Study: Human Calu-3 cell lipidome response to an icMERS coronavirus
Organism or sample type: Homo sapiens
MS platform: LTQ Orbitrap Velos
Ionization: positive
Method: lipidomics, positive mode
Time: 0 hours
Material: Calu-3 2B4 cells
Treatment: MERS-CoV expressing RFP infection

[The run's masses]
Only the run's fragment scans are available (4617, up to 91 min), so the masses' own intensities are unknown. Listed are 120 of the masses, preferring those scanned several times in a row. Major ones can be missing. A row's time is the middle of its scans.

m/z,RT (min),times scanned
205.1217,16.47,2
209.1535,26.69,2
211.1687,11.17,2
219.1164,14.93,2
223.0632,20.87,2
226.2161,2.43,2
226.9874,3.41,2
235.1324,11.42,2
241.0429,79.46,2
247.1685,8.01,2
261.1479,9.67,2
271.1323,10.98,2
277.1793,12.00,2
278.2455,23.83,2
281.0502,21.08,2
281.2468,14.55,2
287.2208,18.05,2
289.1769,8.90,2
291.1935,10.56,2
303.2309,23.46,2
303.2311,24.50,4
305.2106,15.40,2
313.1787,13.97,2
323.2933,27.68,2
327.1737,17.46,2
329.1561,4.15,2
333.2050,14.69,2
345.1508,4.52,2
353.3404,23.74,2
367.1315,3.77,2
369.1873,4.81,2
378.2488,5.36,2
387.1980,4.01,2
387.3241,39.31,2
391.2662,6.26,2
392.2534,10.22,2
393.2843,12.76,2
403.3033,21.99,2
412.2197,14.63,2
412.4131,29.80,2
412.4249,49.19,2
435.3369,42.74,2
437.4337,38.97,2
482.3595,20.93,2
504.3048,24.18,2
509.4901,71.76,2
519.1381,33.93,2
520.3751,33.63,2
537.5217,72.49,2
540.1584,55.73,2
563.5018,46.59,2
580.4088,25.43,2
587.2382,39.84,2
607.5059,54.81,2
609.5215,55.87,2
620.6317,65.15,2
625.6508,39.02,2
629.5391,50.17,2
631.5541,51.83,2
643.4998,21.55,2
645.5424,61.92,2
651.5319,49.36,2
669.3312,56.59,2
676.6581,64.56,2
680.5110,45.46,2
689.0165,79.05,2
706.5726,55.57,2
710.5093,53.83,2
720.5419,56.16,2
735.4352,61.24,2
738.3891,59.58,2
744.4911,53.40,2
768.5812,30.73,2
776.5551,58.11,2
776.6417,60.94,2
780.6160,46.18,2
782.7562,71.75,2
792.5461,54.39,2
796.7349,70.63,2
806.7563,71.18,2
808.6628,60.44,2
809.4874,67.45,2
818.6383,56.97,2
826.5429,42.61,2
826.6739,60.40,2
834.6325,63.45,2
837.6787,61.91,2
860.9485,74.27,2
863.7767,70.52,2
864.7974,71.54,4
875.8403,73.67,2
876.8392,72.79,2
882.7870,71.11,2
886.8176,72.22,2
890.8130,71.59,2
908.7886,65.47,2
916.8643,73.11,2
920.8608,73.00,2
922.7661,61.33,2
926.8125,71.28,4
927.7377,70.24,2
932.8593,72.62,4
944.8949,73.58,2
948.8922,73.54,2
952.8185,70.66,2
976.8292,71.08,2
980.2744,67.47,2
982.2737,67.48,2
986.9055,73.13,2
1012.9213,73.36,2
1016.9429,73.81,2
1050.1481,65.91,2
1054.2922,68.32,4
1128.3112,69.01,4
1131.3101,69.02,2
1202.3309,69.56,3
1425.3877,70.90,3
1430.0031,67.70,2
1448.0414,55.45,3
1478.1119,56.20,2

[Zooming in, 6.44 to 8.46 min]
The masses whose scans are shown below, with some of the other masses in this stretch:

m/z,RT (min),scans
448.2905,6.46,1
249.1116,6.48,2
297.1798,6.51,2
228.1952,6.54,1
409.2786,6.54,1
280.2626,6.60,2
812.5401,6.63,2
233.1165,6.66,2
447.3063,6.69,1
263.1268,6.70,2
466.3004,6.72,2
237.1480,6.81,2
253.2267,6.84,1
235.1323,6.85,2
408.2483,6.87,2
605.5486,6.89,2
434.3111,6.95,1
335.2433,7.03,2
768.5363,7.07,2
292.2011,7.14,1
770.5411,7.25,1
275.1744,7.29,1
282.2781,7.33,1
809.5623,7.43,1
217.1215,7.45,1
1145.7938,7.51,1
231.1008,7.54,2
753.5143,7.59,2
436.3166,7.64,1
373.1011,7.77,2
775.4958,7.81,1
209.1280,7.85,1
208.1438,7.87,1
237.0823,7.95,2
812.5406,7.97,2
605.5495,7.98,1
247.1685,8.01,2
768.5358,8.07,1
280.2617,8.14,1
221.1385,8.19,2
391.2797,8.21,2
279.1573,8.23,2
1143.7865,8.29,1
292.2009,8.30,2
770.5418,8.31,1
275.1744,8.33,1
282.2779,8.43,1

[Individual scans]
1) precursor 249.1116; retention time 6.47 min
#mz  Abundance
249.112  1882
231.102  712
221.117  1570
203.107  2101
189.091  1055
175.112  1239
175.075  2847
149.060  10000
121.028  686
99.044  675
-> Ion formula C14H17O4+; adduct and structure open.
Peak formulas, by exact mass: 99.044 = C5H7O2+ (C9H10O2 lost); 121.028 = C7H5O2+ (C7H12O2 lost); 149.060 = C9H9O2+ (C5H8O2 lost); 175.075 = C11H11O2+ (C3H6O2 lost); 175.112 = C12H15O+ (C2H2O3 lost); 189.091 = C12H13O2+ (C2H4O2 lost); 203.107 = C13H15O2+ (CH2O2 lost); 221.117 = C13H17O3+ (CO lost); 231.102 = C14H15O3+ (H2O lost); 249.112 = C14H17O4+ (precursor)

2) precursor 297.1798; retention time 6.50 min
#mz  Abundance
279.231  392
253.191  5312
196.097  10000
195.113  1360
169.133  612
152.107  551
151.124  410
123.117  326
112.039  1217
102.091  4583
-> Ion formula C15H25N2O4+; adduct and structure open.
Peak formulas, by exact mass: 102.091 = C5H12NO+ (C10H13NO3 lost); 112.039 = C5H6NO2+ (C10H19NO2 lost); 151.124 = C9H15N2+ (C6H10O4 lost); 152.107 = C9H14NO+ (C6H11NO3 lost); 169.133 = C9H17N2O+ (C6H8O3 lost); 195.113 = C10H15N2O2+ (C5H10O2 lost); 196.097 = C10H14NO3+ (C5H11NO lost); 253.191 = C14H25N2O2+ (CO2 lost)

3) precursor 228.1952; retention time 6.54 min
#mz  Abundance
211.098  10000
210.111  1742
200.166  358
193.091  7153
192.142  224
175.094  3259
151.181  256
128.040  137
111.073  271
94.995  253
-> Ion formula probably C13H26NO2+. A better scan would help confirm this. Some main peaks are unassigned, so the spectrum may be mixed.

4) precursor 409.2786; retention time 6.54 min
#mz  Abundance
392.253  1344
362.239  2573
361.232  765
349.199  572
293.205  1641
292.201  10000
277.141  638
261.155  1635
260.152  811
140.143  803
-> Tentative formulas, best first: C21H37N4O4+, score 0.57. If C21H37N4O4+: assigned ions: 392.253 C21H34N3O4+, 292.201 C16H26N3O2+, 261.155 C10H21N4O4+, 140.143 C9H18N+. Losses from the precursor: NH3 to 392.253.

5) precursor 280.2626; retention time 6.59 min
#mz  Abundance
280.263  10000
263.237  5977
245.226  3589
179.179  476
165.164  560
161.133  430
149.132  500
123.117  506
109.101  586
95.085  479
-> Ion formula C18H34NO+; adduct and structure open. Likely class: Fatty Acyls.
Peak formulas, by exact mass: 95.085 = C7H11+ (C11H23NO lost); 109.101 = C8H13+ (C10H21NO lost); 123.117 = C9H15+ (C9H19NO lost); 149.132 = C11H17+ (C7H17NO lost); 165.164 = C12H21+ (C6H13NO lost); 179.179 = C13H23+ (C5H11NO lost); 245.226 = C18H29+ (H2O + NH3 lost); 263.237 = C18H31O+ (NH3 lost); 280.263 = C18H34NO+ (precursor)

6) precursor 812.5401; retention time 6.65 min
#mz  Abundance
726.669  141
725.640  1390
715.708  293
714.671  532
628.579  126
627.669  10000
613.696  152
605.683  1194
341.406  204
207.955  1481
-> Ion formula probably C44H79NO10P+. A better scan would help confirm this. Some main peaks are unassigned, so the spectrum may be mixed.

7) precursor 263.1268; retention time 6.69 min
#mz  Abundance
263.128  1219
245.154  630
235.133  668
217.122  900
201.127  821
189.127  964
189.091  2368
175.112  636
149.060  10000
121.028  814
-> Ion formula C15H19O4+; adduct and structure open.
Peak formulas, by exact mass: 121.028 = C7H5O2+ (C8H14O2 lost); 149.060 = C9H9O2+ (C6H10O2 lost); 175.112 = C12H15O+ (C3H4O3 lost); 189.091 = C12H13O2+ (C3H6O2 lost); 189.127 = C13H17O+ (C2H2O3 lost); 201.127 = C14H17O+ (CH2O3 lost); 217.122 = C14H17O2+ (CH2O2 lost); 235.133 = C14H19O3+ (CO lost); 263.128 = C15H19O4+ (precursor)

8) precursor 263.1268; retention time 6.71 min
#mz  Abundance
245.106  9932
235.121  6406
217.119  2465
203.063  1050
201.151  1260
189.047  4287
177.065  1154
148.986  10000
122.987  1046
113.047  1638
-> Ion formula C15H19O4+; adduct and structure open. A better scan would help confirm this. Some main peaks are unassigned, so the spectrum may be mixed.

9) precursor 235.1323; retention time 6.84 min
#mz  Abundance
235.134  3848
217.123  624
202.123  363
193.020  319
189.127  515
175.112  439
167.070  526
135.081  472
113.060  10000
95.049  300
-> Ion formula C14H19O3+; adduct and structure open.
Peak formulas, by exact mass: 113.060 = C6H9O2+ (C8H10O lost); 135.081 = C9H11O+ (C5H8O2 lost); 167.070 = C9H11O3+ (C5H8 lost); 175.112 = C12H15O+ (C2H4O2 lost); 189.127 = C13H17O+ (CH2O2 lost); 217.123 = C14H17O2+ (H2O lost); 235.134 = C14H19O3+ (precursor)

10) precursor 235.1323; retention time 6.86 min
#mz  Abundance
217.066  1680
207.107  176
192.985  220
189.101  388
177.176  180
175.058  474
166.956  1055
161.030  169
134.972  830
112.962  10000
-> Ion formula C14H19O3+; adduct and structure open. A better scan would help confirm this. Some main peaks are unassigned, so the spectrum may be mixed.

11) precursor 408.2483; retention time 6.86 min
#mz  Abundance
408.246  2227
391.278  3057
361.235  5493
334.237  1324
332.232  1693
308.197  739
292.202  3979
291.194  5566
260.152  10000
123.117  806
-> Ion formula probably C21H34N3O5+.
Peak formulas, by exact mass: 123.117 = C9H15+; 260.152 = C15H20N2O2+•; 291.194 = C16H25N3O2+•; 292.202 = C16H26N3O2+ (C5H8O3 lost); 308.197 = C16H26N3O3+ (C5H8O2 lost); 332.232 = C19H30N3O2+ (C2H4O3 lost); 334.237 = C20H32NO3+ (CH2N2O2 lost); 361.235 = C20H31N3O3+•; 408.246 = C21H34N3O5+ (precursor)

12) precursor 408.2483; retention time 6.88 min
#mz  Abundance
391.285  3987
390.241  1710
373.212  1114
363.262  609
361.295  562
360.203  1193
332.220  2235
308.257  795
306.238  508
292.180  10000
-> Losses from the precursor: H2O to 390.241, H2O + NH3 to 373.212.

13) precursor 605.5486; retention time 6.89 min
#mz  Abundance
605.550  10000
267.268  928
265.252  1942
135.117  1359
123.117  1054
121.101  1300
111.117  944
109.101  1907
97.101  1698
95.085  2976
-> C39H73O4+; most likely C39H74O5 as [M+H-H2O]+. No structure assigned.
Peak formulas, by exact mass: 95.085 = C7H11+; 97.101 = C7H13+; 109.101 = C8H13+; 111.117 = C8H15+; 121.101 = C9H13+; 123.117 = C9H15+; 135.117 = C10H15+; 265.252 = C18H33O+; 267.268 = C18H35O+; 605.550 = C39H73O4+ (precursor)

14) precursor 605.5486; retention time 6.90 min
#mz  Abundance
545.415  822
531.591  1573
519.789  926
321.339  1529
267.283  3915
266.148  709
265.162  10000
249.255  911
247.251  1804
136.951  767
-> Ion formula C39H73O4+; adduct and structure open. A better scan would help confirm this.

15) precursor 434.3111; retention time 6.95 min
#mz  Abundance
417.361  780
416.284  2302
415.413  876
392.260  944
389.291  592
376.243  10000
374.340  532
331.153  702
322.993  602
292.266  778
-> Ion formula probably C23H40N5O3+. A better scan would help confirm this. Some main peaks are unassigned, so the spectrum may be mixed.

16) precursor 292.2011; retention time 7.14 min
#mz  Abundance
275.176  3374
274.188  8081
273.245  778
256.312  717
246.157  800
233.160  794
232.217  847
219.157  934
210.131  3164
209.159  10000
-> Ion formula probably C16H26N3O2+.

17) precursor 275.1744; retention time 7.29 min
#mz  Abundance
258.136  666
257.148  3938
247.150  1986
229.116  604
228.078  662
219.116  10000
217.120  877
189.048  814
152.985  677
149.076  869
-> Ion formula probably C16H23N2O2+. A better scan would help confirm this. Some main peaks are unassigned, so the spectrum may be mixed.

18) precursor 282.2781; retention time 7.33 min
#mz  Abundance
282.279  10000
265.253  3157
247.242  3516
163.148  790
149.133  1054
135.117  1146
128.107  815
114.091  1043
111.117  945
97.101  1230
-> A weak lead: FA 18:1 amide, C18H35NO, [M+H]+.
Peak formulas, by exact mass: 97.101 = C7H13+ (C11H23NO lost); 111.117 = C8H15+ (C10H21NO lost); 114.091 = C6H12NO+ (C12H24 lost); 128.107 = C7H14NO+ (C11H22 lost); 135.117 = C10H15+; 149.133 = C11H17+; 247.242 = C18H31+ (H2O + NH3 lost); 265.253 = C18H33O+ (NH3 lost); 282.279 = C18H36NO+ (precursor)

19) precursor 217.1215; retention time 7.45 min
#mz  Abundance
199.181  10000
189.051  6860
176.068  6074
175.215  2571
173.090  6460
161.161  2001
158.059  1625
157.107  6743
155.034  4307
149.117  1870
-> Ion formula probably C14H17O2+. A better scan would help confirm this. Some main peaks are unassigned, so the spectrum may be mixed.

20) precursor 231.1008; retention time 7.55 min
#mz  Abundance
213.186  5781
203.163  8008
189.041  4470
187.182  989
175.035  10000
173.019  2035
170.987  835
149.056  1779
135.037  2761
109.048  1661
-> Ion formula C14H15O3+; adduct and structure open. A better scan would help confirm this. Some main peaks are unassigned, so the spectrum may be mixed.

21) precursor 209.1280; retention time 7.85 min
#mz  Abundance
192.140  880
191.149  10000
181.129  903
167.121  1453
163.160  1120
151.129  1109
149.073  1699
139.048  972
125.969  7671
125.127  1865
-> Ion formula probably C11H17N2O2+. Some main peaks are unassigned, so the spectrum may be mixed.

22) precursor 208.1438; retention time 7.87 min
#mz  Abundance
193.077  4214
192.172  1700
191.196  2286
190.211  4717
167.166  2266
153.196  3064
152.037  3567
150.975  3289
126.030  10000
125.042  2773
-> Ion formula probably C11H18N3O+. A better scan would help confirm this. Some main peaks are unassigned, so the spectrum may be mixed.

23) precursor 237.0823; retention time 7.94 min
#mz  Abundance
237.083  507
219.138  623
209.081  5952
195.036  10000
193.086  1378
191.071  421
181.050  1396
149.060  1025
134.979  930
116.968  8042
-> Likely inorganic or metal-containing ion.

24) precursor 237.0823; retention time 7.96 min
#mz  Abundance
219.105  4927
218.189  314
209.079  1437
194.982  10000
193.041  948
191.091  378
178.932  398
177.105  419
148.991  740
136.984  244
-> Likely inorganic or metal-containing ion. A better scan would help confirm this.

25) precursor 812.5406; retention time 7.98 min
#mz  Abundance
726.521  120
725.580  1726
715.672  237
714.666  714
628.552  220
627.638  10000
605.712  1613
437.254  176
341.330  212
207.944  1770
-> Ion formula probably C44H79NO10P+. A better scan would help confirm this. Some main peaks are unassigned, so the spectrum may be mixed.

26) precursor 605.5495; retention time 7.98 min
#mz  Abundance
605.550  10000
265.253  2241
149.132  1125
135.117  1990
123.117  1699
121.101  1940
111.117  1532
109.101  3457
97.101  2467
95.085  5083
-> Ion formula C39H73O4+; adduct and structure open.
Peak formulas, by exact mass: 95.085 = C7H11+; 97.101 = C7H13+; 109.101 = C8H13+; 111.117 = C8H15+; 121.101 = C9H13+; 123.117 = C9H15+; 135.117 = C10H15+; 149.132 = C11H17+; 265.253 = C18H33O+; 605.550 = C39H73O4+ (precursor)

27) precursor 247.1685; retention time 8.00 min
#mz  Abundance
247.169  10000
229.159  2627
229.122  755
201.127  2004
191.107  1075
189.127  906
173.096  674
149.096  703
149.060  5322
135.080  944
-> Ion formula C16H23O2+; adduct and structure open.
Peak formulas, by exact mass: 135.080 = C9H11O+ (C7H12O lost); 149.060 = C9H9O2+ (C7H14 lost); 149.096 = C10H13O+ (C6H10O lost); 173.096 = C12H13O+ (C4H10O lost); 189.127 = C13H17O+ (C3H6O lost); 191.107 = C12H15O2+ (C4H8 lost); 201.127 = C14H17O+ (C2H6O lost); 229.159 = C16H21O+ (H2O lost); 247.169 = C16H23O2+ (precursor)

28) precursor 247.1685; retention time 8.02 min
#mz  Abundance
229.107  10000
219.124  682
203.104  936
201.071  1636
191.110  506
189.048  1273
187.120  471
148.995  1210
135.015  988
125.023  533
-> Ion formula C16H23O2+; adduct and structure open. A better scan would help confirm this. Some main peaks are unassigned, so the spectrum may be mixed.

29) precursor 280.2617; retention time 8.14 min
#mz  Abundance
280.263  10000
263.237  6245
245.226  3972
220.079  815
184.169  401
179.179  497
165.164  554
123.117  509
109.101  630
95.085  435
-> Ion formula C18H34NO+; adduct and structure open.
Peak formulas, by exact mass: 95.085 = C7H11+ (C11H23NO lost); 109.101 = C8H13+ (C10H21NO lost); 123.117 = C9H15+ (C9H19NO lost); 165.164 = C12H21+ (C6H13NO lost); 179.179 = C13H23+ (C5H11NO lost); 184.169 = C11H22NO+ (C7H12 lost); 245.226 = C18H29+ (H2O + NH3 lost); 263.237 = C18H31O+ (NH3 lost); 280.263 = C18H34NO+ (precursor)

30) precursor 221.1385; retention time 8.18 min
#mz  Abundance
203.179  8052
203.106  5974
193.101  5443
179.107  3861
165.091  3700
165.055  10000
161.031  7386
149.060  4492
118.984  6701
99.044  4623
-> No annotation.

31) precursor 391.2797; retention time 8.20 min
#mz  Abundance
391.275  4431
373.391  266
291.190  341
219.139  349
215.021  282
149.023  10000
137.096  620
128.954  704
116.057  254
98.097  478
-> Ion formula probably C22H40NaO4+.

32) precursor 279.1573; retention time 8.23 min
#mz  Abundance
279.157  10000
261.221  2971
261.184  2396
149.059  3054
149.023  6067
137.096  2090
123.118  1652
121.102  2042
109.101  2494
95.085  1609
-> Ion formula C16H23O4+; adduct and structure open.
Peak formulas, by exact mass: 95.085 = C7H11+ (C9H12O4 lost); 109.101 = C8H13+ (C8H10O4 lost); 121.102 = C9H13+ (C7H10O4 lost); 123.118 = C9H15+ (C7H8O4 lost); 137.096 = C9H13O+ (C7H10O3 lost); 149.023 = C8H5O3+ (C8H18O lost); 149.059 = C9H9O2+ (C7H14O2 lost); 279.157 = C16H23O4+ (precursor)

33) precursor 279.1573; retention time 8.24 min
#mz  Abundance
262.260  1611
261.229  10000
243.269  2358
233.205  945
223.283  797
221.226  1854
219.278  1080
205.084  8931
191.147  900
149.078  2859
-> Ion formula probably C16H23O4+. A better scan would help confirm this. Some main peaks are unassigned, so the spectrum may be mixed.

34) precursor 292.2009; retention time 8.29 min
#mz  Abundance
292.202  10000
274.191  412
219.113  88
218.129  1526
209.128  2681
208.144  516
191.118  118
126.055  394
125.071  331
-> C16H26N3O2+; most likely C16H25N3O2 as [M+H]+. No structure assigned.
Peak formulas, by exact mass: 125.071 = C6H9N2O+ (C10H17NO lost); 126.055 = C6H8NO2+ (C10H18N2 lost); 191.118 = C11H15N2O+ (C5H11NO lost); 208.144 = C11H18N3O+ (C5H8O lost); 209.128 = C11H17N2O2+ (C5H9N lost); 218.129 = C12H16N3O+ (C4H10O lost); 274.191 = C16H24N3O+ (H2O lost); 292.202 = C16H26N3O2+ (precursor)

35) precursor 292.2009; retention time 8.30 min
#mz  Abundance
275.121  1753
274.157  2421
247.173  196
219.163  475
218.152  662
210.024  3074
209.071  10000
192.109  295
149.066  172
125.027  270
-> Ion formula C16H26N3O2+; adduct and structure open. A better scan would help confirm this. Some main peaks are unassigned, so the spectrum may be mixed.

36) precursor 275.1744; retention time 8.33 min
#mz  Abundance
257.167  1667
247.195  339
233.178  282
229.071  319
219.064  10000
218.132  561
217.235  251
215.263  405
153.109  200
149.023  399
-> Ion formula probably C16H23N2O2+. A better scan would help confirm this. Some main peaks are unassigned, so the spectrum may be mixed.

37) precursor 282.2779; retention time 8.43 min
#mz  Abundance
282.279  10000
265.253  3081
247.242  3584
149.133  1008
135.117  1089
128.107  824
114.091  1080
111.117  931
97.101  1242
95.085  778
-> A weak lead: FA 18:1 amide, C18H35NO, [M+H]+.
Peak formulas, by exact mass: 95.085 = C7H11+ (C11H25NO lost); 97.101 = C7H13+ (C11H23NO lost); 111.117 = C8H15+ (C10H21NO lost); 114.091 = C6H12NO+ (C12H24 lost); 128.107 = C7H14NO+ (C11H22 lost); 135.117 = C10H15+; 149.133 = C11H17+; 247.242 = C18H31+ (H2O + NH3 lost); 265.253 = C18H33O+ (NH3 lost); 282.279 = C18H36NO+ (precursor)

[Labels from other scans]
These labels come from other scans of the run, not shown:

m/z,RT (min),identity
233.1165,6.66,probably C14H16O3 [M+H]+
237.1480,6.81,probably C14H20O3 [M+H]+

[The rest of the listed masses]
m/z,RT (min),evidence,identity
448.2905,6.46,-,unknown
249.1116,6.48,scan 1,C14H17O4+
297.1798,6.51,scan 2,C15H25N2O4+
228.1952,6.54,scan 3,tentatively C13H26NO2+ (the spectrum may be mixed)
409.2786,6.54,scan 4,unknown
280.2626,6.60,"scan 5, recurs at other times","C18H34NO+ (perhaps background, or a peak's tail)"
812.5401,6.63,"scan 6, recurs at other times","tentatively C44H79NO10P+ (the spectrum may be mixed) (perhaps background, or a peak's tail)"
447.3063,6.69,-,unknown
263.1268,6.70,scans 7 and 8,C15H19O4+
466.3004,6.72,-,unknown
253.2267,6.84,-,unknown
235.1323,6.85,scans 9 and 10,C14H19O3+
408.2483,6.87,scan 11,tentatively C21H34N3O5+
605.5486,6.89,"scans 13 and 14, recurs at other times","probably C39H74O5 [M+H-H2O]+ (perhaps background, or a peak's tail)"
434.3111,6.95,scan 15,tentatively C23H40N5O3+ (the spectrum may be mixed)
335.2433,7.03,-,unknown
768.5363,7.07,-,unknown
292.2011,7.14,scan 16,tentatively C16H26N3O2+
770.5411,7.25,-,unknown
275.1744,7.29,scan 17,tentatively C16H23N2O2+ (the spectrum may be mixed)
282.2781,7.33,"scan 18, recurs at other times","tentatively FA 18:1 amide, C18H35NO [M+H]+, usually a lab contaminant (perhaps background, or a peak's tail)"
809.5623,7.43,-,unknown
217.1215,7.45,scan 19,tentatively C14H17O2+ (the spectrum may be mixed)
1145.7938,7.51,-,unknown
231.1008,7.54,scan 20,probably C14H15O3+ (the spectrum may be mixed)
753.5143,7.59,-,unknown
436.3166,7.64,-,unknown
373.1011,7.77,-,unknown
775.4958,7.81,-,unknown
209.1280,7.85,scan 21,tentatively C11H17N2O2+ (the spectrum may be mixed)
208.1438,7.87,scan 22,tentatively C11H18N3O+ (the spectrum may be mixed)
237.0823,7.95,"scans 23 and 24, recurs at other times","probably an inorganic or metal-containing ion (perhaps background, or a peak's tail)"
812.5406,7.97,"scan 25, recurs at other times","tentatively C44H79NO10P+ (the spectrum may be mixed) (perhaps background, or a peak's tail)"
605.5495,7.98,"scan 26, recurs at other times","C39H73O4+ (perhaps background, or a peak's tail)"
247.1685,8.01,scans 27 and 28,C16H23O2+
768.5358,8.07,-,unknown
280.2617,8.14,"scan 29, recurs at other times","C18H34NO+ (perhaps background, or a peak's tail)"
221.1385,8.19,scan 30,unknown
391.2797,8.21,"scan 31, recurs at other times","tentatively C22H40NaO4+ (perhaps background, or a peak's tail)"
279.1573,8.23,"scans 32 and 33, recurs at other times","C16H23O4+ (perhaps background, or a peak's tail)"
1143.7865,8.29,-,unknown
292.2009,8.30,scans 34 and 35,probably C16H25N3O2 [M+H]+
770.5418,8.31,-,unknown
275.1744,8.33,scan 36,tentatively C16H23N2O2+ (the spectrum may be mixed)
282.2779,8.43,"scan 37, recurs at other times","tentatively FA 18:1 amide, C18H35NO [M+H]+, usually a lab contaminant (perhaps background, or a peak's tail)"